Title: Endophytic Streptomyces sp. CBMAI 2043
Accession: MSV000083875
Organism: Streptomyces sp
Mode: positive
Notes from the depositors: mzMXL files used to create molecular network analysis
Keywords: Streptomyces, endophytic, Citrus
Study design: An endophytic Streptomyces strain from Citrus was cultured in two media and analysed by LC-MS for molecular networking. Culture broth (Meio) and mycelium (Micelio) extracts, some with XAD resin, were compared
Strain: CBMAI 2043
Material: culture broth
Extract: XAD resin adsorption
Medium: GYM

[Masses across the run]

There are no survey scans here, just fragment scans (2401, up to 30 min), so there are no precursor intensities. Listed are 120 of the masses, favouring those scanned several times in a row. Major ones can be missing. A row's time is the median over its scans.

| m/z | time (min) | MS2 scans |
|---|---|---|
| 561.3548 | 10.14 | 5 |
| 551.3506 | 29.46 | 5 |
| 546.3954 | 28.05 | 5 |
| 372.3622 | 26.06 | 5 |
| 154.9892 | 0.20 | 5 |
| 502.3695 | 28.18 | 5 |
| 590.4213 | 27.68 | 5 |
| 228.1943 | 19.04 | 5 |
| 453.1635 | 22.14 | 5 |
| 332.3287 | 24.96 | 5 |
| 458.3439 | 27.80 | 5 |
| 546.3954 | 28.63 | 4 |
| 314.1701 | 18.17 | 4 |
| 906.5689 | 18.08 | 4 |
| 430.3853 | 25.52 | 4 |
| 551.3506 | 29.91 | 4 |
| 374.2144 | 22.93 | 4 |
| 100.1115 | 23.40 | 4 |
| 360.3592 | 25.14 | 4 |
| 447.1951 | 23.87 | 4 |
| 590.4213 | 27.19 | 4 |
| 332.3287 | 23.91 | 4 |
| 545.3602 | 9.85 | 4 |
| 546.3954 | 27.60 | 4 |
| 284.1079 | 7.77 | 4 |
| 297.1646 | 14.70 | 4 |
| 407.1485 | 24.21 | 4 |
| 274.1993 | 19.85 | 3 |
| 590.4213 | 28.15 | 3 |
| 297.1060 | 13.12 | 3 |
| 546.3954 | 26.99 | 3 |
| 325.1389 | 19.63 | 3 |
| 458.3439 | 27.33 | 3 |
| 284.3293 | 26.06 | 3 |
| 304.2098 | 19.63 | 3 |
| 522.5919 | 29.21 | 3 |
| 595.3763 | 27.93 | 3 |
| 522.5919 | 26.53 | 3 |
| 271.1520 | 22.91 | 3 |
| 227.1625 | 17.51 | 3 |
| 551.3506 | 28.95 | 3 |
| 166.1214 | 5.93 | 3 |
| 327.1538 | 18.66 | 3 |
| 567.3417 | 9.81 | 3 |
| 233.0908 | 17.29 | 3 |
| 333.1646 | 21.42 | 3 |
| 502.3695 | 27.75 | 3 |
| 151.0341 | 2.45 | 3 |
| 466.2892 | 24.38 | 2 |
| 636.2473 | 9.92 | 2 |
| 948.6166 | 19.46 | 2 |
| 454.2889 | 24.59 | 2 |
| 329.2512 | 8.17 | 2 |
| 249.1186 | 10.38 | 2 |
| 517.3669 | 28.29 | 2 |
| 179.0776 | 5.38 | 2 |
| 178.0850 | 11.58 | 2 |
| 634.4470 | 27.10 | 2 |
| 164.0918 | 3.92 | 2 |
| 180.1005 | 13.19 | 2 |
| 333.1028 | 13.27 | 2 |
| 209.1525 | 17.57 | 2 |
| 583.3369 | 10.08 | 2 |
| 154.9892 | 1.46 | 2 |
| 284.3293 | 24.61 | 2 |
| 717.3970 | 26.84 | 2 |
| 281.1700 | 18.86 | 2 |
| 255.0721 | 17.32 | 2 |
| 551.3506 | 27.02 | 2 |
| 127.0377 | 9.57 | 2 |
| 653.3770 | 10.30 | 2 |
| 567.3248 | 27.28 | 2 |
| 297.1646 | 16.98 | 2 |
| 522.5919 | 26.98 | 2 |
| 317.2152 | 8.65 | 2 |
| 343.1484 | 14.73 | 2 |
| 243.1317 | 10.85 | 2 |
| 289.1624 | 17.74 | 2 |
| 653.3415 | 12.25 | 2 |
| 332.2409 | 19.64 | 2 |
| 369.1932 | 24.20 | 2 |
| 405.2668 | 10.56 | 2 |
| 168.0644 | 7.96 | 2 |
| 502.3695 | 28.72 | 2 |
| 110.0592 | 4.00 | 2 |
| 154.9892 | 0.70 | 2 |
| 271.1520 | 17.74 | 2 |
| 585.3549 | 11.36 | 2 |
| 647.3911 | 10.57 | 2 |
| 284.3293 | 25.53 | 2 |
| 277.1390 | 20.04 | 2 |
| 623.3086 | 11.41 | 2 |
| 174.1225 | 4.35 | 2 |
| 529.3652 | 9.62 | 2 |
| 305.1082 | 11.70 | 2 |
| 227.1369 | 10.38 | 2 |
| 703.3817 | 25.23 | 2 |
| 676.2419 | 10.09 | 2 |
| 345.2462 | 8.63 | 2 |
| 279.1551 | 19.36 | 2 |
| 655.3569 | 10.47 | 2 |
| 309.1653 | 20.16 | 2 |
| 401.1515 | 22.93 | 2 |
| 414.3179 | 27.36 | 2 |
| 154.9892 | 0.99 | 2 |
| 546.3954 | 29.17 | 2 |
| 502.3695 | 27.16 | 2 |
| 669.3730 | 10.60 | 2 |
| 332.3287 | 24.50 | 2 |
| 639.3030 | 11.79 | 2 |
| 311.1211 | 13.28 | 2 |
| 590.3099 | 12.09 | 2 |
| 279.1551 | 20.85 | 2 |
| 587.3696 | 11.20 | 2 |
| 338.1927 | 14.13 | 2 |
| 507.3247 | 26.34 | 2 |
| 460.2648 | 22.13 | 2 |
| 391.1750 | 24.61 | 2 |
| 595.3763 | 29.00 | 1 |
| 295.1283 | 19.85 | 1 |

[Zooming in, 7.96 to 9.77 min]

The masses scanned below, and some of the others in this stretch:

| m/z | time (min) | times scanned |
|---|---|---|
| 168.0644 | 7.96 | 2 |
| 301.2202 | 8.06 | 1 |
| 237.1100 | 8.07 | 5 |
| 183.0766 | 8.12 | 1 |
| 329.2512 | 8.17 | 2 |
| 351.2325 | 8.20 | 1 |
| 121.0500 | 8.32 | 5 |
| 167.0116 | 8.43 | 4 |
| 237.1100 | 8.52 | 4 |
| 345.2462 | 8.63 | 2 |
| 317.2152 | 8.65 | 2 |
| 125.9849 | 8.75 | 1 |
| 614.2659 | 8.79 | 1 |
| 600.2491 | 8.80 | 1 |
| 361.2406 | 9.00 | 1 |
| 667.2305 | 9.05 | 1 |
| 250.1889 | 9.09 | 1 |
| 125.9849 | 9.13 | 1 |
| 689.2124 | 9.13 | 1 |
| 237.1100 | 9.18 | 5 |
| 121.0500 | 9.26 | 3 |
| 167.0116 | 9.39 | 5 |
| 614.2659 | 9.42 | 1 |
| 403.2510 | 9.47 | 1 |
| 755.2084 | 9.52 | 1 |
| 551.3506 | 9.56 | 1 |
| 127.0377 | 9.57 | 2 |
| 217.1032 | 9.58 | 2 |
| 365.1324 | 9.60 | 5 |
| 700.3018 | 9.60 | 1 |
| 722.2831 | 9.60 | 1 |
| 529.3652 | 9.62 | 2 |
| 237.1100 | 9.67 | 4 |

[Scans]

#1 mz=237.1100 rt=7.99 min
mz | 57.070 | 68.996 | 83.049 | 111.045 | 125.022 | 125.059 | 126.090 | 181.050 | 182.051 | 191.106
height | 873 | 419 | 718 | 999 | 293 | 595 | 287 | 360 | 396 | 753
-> Composition C13H17O4+; not identified further. Confidence 0.99.
Ranked candidates for C13H16O4 [M+H]+: Ethyl vanillin isobutyrate, CCOc1cc(C=O)ccc1OC(=O)C(C)C: 11%; CC1(C)CC(=O)C2=C(C1)OC1(C)OC(=O)CC21: 7%; COc1cc2c(cc1OC)C(=O)CC(C)(C)O2: 7%; other: 75%
Peak formulas, by exact mass: 57.070: C4H9+; 83.049: C5H7O+; 111.045: C6H7O2+; 125.059: C7H9O2+; 181.050: C9H9O4+ loss of C4H8; 191.106: C12H15O2+ loss of CH2O2

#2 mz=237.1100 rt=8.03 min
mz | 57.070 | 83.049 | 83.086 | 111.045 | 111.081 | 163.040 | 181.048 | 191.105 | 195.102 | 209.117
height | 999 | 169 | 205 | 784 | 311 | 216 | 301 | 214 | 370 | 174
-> Composition C13H17O4+; not identified further. Confidence 0.98.
Peak formulas, by exact mass: 57.070: C4H9+; 83.049: C5H7O+; 83.086: C6H11+; 111.045: C6H7O2+; 111.081: C7H11O+; 195.102: C11H15O3+ loss of C2H2O; 209.117: C12H17O3+ loss of CO

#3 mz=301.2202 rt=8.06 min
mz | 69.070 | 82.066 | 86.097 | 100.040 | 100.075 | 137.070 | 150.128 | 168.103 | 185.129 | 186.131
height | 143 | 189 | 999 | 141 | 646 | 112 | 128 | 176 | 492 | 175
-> Fragments with one fitting formula: 100.040 C4H6NO2+, 86.097 C5H12N+, 82.066 C5H8N+, 69.070 C5H9+. Possible markers: 86.097 (leucine or isoleucine immonium). Candidate ion formulas, none certain: C14H29N4O3+ 0.31. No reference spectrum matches.

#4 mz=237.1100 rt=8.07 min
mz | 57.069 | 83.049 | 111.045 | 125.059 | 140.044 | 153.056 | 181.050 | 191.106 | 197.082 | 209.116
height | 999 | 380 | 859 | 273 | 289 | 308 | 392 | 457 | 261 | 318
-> Composition C13H17O4+; not identified further. Confidence 0.98.
Ranked candidates for C13H16O4 [M+H]+: COc1cc2c(cc1OC)C(=O)CC(C)(C)O2: 14%; other: 86%
Peak formulas, by exact mass: 57.069: C4H9+; 83.049: C5H7O+; 111.045: C6H7O2+; 125.059: C7H9O2+; 181.050: C9H9O4+ loss of C4H8; 191.106: C12H15O2+ loss of CH2O2

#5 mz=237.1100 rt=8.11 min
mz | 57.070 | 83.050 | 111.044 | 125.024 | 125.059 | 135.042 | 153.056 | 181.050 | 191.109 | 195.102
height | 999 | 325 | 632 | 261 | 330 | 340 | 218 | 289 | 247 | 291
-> Composition C13H17O4+; not identified further. Confidence 0.99.
Ranked candidates for C13H16O4 [M+H]+: COc1cc2c(cc1OC)C(=O)CC(C)(C)O2: 14%; other: 86%
Peak formulas, by exact mass: 57.070: C4H9+; 83.050: C5H7O+; 111.044: C6H7O2+; 125.024: C6H5O3+; 125.059: C7H9O2+; 181.050: C9H9O4+ loss of C4H8; 195.102: C11H15O3+ loss of C2H2O

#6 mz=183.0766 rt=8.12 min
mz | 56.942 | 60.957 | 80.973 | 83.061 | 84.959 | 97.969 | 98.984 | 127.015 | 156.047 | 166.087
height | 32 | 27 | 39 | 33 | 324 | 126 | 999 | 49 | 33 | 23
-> Tentatively Triethyl phosphate, CCOP(=O)(OCC)OCC or a related isomer (C6H15O4P, [M+H]+). Confidence 0.65.
Ranked candidates for C6H15O4P [M+H]+: Triethyl phosphate, CCOP(=O)(OCC)OCC: 40%; other: 60%
Peak formulas, by exact mass: 98.984: H4O4P+ loss of C6H12; 127.015: C2H8O4P+ loss of C4H8

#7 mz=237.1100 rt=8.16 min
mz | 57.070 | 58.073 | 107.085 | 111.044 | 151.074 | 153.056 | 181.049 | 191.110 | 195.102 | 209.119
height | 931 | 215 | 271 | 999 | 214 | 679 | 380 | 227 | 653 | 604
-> Composition C13H17O4+; not identified further. Confidence 0.97.
Peak formulas, by exact mass: 57.070: C4H9+; 107.085: C8H11+; 111.044: C6H7O2+; 153.056: C8H9O3+ loss of C5H8O; 195.102: C11H15O3+ loss of C2H2O

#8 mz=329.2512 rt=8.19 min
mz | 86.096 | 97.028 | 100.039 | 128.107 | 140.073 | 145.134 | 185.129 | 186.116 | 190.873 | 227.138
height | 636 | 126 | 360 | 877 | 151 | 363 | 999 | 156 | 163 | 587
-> Candidate ion formulas, none certain: C16H33N4O3+ 0.70. If right, neutral C16H32N4O3, [M+H]+. If C16H33N4O3+: peaks explained: 227.138 C11H19N2O3+, 185.129 C9H17N2O2+, 145.134 C7H17N2O+, 128.107 C7H14NO+, 100.039 C4H6NO2+, 97.028 C5H5O2+, 86.096 C5H12N+. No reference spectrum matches.

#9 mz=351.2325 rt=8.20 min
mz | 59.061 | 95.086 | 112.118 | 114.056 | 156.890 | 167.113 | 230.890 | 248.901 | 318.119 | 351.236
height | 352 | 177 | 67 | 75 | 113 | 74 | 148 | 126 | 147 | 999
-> Fragments with one fitting formula: 114.056 C5H8NO2+, 95.086 C7H11+, 59.061 C2H7N2+. No formula scored well. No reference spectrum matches.

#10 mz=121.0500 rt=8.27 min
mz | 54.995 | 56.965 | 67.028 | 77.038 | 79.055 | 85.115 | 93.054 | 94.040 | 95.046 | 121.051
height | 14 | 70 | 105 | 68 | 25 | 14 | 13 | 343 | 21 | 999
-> Likely Purine, c1ncc2nc[nH]c2n1 (C5H4N4, [M+H]+). This scan alone may not settle the call. Confidence 0.78.
Ranked candidates for C5H4N4 [M+H]+: Purine, c1ncc2nc[nH]c2n1: 78%; other: 22%
Peak formulas, by exact mass: 67.028: C3H3N2+ loss of C2H2N2; 94.040: C4H4N3+ loss of HCN; 121.051: C5H5N4+ (precursor)

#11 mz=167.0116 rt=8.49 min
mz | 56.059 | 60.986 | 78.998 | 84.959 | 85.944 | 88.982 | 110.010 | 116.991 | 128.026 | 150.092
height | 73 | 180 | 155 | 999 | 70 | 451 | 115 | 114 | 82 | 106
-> Reads as inorganic or metal-containing ion. Confidence 0.80.

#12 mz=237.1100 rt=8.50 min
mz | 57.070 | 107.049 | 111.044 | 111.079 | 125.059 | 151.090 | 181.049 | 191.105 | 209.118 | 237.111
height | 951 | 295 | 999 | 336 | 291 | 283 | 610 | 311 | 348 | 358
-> Composition C13H17O4+; not identified further. Confidence 0.99.
Peak formulas, by exact mass: 57.070: C4H9+; 107.049: C7H7O+; 111.044: C6H7O2+; 125.059: C7H9O2+; 209.118: C12H17O3+ loss of CO; 237.111: C13H17O4+ (precursor)

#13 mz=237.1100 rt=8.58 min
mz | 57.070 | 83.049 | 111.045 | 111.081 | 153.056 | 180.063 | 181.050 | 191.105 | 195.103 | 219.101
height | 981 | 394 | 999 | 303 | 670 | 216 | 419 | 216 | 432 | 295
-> Composition C13H17O4+; not identified further. Confidence 0.99.
Ranked candidates for C13H16O4 [M+H]+: COc1cc2c(cc1OC)C(=O)CC(C)(C)O2: 15%; other: 85%
Peak formulas, by exact mass: 57.070: C4H9+; 83.049: C5H7O+; 111.045: C6H7O2+; 111.081: C7H11O+; 153.056: C8H9O3+ loss of C5H8O; 181.050: C9H9O4+ loss of C4H8; 219.101: C13H15O3+ loss of H2O

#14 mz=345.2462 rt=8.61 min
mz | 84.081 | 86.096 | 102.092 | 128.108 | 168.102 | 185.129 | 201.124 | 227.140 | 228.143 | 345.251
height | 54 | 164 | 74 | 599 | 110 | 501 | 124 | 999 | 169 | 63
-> Ion C16H33N4O4+, likely [M+H]+ of C16H32N4O4; structure open. Confidence 0.95.
Ranked candidates for C16H32N4O4 [M+H]+: CC(=O)NCCCCCNC(=O)CCC(=O)N(O)CCCCCN (in silico): 19%; other: 81%
Peak formulas, by exact mass: 84.081: C5H10N+; 86.096: C5H12N+; 102.092: C5H12NO+; 128.108: C7H14NO+; 168.102: C9H14NO2+; 185.129: C9H17N2O2+; 201.124: C9H17N2O3+; 227.140: C11H19N2O3+; 345.251: C16H33N4O4+ (precursor)

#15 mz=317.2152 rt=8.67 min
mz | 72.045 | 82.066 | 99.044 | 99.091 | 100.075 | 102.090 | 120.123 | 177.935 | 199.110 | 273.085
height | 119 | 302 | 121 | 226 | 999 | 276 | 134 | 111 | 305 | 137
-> Ion C14H29N4O4+, likely [M+H]+ of C14H28N4O4; structure open. This scan alone may not settle the call. Confidence 0.82.
Ranked candidates for C14H28N4O4 [M+H]+: NCCCCCN(O)C(=O)CCC(=O)NCCCCC=NO (in silico): 18%; other: 82%
Peak formulas, by exact mass: 72.045: C3H6NO+; 82.066: C5H8N+; 99.044: C5H7O2+; 99.091: C5H11N2+; 100.075: C5H10NO+; 102.090: C5H12NO+; 199.110: C12H13N3+•

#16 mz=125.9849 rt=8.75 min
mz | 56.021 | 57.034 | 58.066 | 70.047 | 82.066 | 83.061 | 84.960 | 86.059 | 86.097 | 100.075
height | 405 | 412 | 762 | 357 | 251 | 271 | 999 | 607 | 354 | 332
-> No formula scored well. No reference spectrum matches.

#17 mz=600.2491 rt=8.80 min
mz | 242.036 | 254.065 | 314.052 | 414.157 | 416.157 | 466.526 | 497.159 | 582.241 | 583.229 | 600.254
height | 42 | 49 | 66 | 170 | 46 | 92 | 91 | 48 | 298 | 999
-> Losses from the precursor: NH3 to 583.229. No formula scored well. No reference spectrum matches.

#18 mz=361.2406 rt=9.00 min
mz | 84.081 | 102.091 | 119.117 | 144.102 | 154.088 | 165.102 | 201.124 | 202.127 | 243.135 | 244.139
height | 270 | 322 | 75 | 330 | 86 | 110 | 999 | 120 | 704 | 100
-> Likely CC(=O)N(O)CCCCCNC(=O)CCC(=O)N(O)CCCCCN (C16H32N4O5, [M+H]+). Confidence 0.74.
Ranked candidates for C16H32N4O5 [M+H]+: CC(=O)N(O)CCCCCNC(=O)CCC(=O)N(O)CCCCCN: 74%; other: 26%
Peak formulas, by exact mass: 84.081: C5H10N+; 102.091: C5H12NO+; 119.117: C5H15N2O+ (piece *N(O)CCCCCN); 144.102: C7H14NO2+ (piece *CCCCCN(O)C(C)=O); 165.102: C9H13N2O+; 201.124: C9H17N2O3+; 243.135: C11H19N2O4+ (piece *C(=O)CCC(=O)NCCCCCN(O)C(C)=O)

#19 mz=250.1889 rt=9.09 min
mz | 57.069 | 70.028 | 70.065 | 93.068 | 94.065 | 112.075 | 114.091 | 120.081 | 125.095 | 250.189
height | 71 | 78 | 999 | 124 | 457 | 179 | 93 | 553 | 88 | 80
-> Candidate ion formulas, none certain: C14H24N3O+ 0.59. If right, neutral C14H23N3O, [M+H]+. If C14H24N3O+: fragments: 120.081 C8H10N+, 114.091 C6H12NO+, 112.075 C6H10NO+, 94.065 C6H8N+, 70.065 C4H8N+, 70.028 C3H4NO+, 57.069 C4H9+. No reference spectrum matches.

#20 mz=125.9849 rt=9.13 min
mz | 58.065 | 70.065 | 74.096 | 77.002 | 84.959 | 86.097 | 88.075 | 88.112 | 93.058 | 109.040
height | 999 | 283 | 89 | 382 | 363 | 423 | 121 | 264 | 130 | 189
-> No formula scored well. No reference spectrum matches.

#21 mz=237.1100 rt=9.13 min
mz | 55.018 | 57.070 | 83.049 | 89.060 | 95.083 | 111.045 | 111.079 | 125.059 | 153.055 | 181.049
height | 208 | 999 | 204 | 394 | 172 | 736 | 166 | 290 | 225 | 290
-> Ion C13H17O4+, likely [M+H]+ of C13H16O4; structure open. Confidence 0.94.
Peak formulas, by exact mass: 55.018: C3H3O+; 57.070: C4H9+; 83.049: C5H7O+; 89.060: C4H9O2+; 111.045: C6H7O2+; 125.059: C7H9O2+; 153.055: C8H9O3+ loss of C5H8O; 181.049: C9H9O4+ loss of C4H8

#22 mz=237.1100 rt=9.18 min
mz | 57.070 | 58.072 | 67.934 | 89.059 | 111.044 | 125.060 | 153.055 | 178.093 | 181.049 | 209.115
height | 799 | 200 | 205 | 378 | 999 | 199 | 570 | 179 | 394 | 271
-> Composition C13H17O4+; not identified further. Confidence 0.97.
Ranked candidates for C13H16O4 [M+H]+: COc1cc2c(cc1OC)C(=O)CC(C)(C)O2: 12%; (4-formyl-2-methoxyphenyl) 2-methylbutanoate, CCC(C)C(=O)Oc1ccc(C=O)cc1OC: 3%; other: 85%
Peak formulas, by exact mass: 57.070: C4H9+; 89.059: C4H9O2+; 111.044: C6H7O2+; 125.060: C7H9O2+; 153.055: C8H9O3+ loss of C5H8O; 181.049: C9H9O4+ loss of C4H8

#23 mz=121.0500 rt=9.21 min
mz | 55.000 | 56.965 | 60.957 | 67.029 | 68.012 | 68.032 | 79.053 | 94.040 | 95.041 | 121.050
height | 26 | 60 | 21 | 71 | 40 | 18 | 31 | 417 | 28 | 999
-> Tentatively Purine, c1ncc2nc[nH]c2n1 (C5H4N4, [M+H]+). Confidence 0.69.
Ranked candidates for C5H4N4 [M+H]+: Purine, c1ncc2nc[nH]c2n1: 69%; 2,4,7,8-tetrazabicyclo[4.2.1]nona-1(8),2,4,6(9)-tetraene, C1=NC=Nc2cc1[nH]n2: 3%; other: 28%
Peak formulas, by exact mass: 67.029: C3H3N2+ loss of C2H2N2; 94.040: C4H4N3+ loss of HCN; 121.050: C5H5N4+ (precursor)

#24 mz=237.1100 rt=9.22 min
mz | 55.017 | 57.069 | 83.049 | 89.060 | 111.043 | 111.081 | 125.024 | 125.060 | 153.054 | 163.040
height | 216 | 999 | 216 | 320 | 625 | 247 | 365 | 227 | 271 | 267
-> Composition C13H17O4+; not identified further. Confidence 0.98.
Peak formulas, by exact mass: 57.069: C4H9+; 83.049: C5H7O+; 89.060: C4H9O2+; 111.043: C6H7O2+; 111.081: C7H11O+; 125.024: C6H5O3+; 125.060: C7H9O2+; 153.054: C8H9O3+ loss of C5H8O

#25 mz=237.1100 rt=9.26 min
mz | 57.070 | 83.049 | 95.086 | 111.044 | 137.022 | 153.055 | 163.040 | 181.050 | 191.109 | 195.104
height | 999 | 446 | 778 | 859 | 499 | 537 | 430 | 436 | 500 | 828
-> Composition C13H17O4+; not identified further. Confidence 0.98.
Ranked candidates for C13H16O4 [M+H]+: COc1cc2c(cc1OC)C(=O)CC(C)(C)O2: 20%; other: 80%
Peak formulas, by exact mass: 57.070: C4H9+; 83.049: C5H7O+; 95.086: C7H11+; 111.044: C6H7O2+; 153.055: C8H9O3+ loss of C5H8O; 163.040: C9H7O3+ loss of C4H10O; 181.050: C9H9O4+ loss of C4H8

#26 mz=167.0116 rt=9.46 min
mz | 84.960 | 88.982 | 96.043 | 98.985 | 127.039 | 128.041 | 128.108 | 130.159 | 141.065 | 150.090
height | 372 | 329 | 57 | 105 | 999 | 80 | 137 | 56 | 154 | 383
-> Reads as inorganic or metal-containing ion. This scan alone may not settle the call. Confidence 0.78.

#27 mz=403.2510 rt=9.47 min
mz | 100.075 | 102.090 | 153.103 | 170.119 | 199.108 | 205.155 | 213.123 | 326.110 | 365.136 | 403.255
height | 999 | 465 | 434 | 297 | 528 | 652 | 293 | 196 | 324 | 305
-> Fragments with one fitting formula: 153.103 C8H13N2O+. No formula scored well. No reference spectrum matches.

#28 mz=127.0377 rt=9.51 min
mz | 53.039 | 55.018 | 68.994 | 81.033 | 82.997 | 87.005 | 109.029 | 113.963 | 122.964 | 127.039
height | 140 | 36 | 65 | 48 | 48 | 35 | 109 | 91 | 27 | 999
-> Losses from the precursor: H2O to 109.029, CH2O2 to 81.033, C2H2O3 to 53.039. Fragments with one fitting formula: 109.029 C6H5O2+, 55.018 C3H3O+, 53.039 C4H5+. No formula scored well. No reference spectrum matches.

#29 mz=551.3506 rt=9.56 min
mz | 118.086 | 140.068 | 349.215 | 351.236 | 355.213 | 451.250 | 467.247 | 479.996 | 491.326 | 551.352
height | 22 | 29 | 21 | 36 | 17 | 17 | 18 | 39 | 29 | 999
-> Ion C25H48N6NaO6+, likely [M+Na]+ of C25H48N6O6; structure open. Another ion of the same compound would help confirm this. Confidence 0.81.
Peak formulas, by exact mass: 118.086: C5H12NO2+; 140.068: C5H11NNaO2+; 355.213: C19H31O6+; 551.352: C25H48N6NaO6+ (precursor)

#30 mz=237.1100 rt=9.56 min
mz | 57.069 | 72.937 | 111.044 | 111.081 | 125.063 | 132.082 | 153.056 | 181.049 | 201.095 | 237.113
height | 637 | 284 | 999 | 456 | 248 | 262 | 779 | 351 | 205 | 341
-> Composition C13H17O4+; not identified further.

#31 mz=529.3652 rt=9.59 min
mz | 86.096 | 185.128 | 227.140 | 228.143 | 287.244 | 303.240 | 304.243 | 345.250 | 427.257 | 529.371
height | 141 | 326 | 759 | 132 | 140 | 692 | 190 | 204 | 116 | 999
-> Ion C25H49N6O6+, likely [M+H]+ of C25H48N6O6; structure open. Confidence 0.94.
Ranked candidates for C25H48N6O6 [M+H]+: CC(=O)NCCCCCNC(=O)CCC(=O)NCCCCCNC(=O)CCC(=O)N(O)CCCCCN (in silico): 5%; CC(=O)NCCCCCNC(=O)CCC(=O)N(O)CCCCCNC(=O)CCC(=O)NCCCCCN (in silico): 4%; CC(=O)NCCCCCNC(=O)CCC(=O)NCCCCCNC(=O)CCC(=O)NCCCCCNO: 3%; other: 88%
Peak formulas, by exact mass: 86.096: C5H12N+; 227.140: C11H19N2O3+; 287.244: C14H31N4O2+; 303.240: C14H31N4O3+; 345.250: C16H33N4O4+; 427.257: C20H35N4O6+; 529.371: C25H49N6O6+ (precursor)

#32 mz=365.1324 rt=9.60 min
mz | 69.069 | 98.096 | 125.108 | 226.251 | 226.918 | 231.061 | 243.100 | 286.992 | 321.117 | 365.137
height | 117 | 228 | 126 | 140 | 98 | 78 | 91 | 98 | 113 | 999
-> Fragments with one fitting formula: 125.108 C7H13N2+, 98.096 C6H12N+, 69.069 C5H9+. No formula scored well. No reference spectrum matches.

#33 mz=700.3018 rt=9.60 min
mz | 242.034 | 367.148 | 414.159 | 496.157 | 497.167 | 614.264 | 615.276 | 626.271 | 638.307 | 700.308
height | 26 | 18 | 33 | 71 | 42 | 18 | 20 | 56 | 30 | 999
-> Candidate ion formulas, none certain: C35H46N3O12+ 0.25. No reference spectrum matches.

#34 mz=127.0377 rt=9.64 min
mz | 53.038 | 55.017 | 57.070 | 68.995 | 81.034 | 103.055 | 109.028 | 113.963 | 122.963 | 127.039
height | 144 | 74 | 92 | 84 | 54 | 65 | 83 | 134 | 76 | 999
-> Composition C6H7O3+; not identified further.

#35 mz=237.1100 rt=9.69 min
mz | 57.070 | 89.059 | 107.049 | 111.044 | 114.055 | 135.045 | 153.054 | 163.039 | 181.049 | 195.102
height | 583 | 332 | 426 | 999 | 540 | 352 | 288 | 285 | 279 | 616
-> Losses from the precursor: C2H2O to 195.102, C4H8 to 181.049. Fragments with one fitting formula: 114.055 C5H8NO2+, 111.044 C6H7O2+, 89.059 C4H9O2+, 57.070 C4H9+. Possible markers: 89.059 (polyethylene glycol unit). No formula scored well. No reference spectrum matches.

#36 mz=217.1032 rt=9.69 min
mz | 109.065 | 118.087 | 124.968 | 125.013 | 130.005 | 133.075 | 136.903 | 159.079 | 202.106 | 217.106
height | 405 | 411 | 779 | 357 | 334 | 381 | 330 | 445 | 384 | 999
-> No formula scored well. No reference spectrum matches.

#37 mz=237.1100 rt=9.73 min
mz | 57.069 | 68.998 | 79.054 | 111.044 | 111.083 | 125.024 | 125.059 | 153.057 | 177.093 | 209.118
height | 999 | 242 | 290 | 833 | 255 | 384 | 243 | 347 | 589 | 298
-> Composition C13H17O4+; not identified further. Confidence 0.98.
Ranked candidates for C13H16O4 [M+H]+: COc1cc2c(cc1OC)C(=O)CC(C)(C)O2: 14%; other: 86%
Peak formulas, by exact mass: 57.069: C4H9+; 68.998: C3HO2+; 79.054: C6H7+; 111.044: C6H7O2+; 125.024: C6H5O3+; 125.059: C7H9O2+; 209.118: C12H17O3+ loss of CO

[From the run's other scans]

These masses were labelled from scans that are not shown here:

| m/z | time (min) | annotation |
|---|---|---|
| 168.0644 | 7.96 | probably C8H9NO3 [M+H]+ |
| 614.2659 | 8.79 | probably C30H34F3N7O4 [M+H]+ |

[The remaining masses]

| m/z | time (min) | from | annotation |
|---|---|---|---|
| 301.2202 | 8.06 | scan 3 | unlabelled |
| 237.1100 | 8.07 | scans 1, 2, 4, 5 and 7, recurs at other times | C13H17O4+ (perhaps background, or a peak's tail) |
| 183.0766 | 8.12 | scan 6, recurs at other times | tentatively Triethyl phosphate or an isomer, C6H15O4P [M+H]+, usually a lab contaminant (perhaps background, or a peak's tail) |
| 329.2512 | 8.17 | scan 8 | unlabelled |
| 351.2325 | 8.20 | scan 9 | unlabelled |
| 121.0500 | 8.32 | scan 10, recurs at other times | likely Purine, C5H4N4 [M+H]+ (perhaps background, or a peak's tail) |
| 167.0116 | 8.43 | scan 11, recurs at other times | probably an inorganic or metal-containing ion (perhaps background, or a peak's tail) |
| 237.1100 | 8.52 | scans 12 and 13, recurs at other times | C13H17O4+ (perhaps background, or a peak's tail) |
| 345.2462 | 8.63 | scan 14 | probably C16H32N4O4 [M+H]+ |
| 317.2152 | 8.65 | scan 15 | probably C14H28N4O4 [M+H]+ |
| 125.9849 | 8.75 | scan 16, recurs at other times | unlabelled (perhaps background, or a peak's tail) |
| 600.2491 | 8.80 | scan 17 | unlabelled |
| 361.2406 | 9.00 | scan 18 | likely CC(=O)N(O)CCCCCNC(=O)CCC(=O)N(O)CCCCCN, C16H32N4O5 [M+H]+ |
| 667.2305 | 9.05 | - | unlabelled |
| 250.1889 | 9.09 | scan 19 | unlabelled |
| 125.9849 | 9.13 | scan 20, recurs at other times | unlabelled (perhaps background, or a peak's tail) |
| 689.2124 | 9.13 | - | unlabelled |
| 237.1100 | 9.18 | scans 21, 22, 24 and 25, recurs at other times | probably C13H16O4 [M+H]+ (perhaps background, or a peak's tail) |
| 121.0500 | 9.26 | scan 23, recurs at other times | tentatively Purine, C5H4N4 [M+H]+ (perhaps background, or a peak's tail) |
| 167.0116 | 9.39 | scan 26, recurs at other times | probably an inorganic or metal-containing ion (perhaps background, or a peak's tail) |
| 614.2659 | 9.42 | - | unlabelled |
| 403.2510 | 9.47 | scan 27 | unlabelled |
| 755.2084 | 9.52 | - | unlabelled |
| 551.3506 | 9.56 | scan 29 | probably C25H48N6O6 [M+Na]+ |
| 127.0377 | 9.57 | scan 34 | probably C6H7O3+ |
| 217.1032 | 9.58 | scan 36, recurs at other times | unlabelled (perhaps background, or a peak's tail) |
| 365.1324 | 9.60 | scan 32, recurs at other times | unlabelled (perhaps background, or a peak's tail) |
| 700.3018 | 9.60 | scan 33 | unlabelled |
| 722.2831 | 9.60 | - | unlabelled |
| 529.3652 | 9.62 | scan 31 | probably C25H48N6O6 [M+H]+ |
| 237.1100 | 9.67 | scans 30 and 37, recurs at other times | probably C13H17O4+ (perhaps background, or a peak's tail) |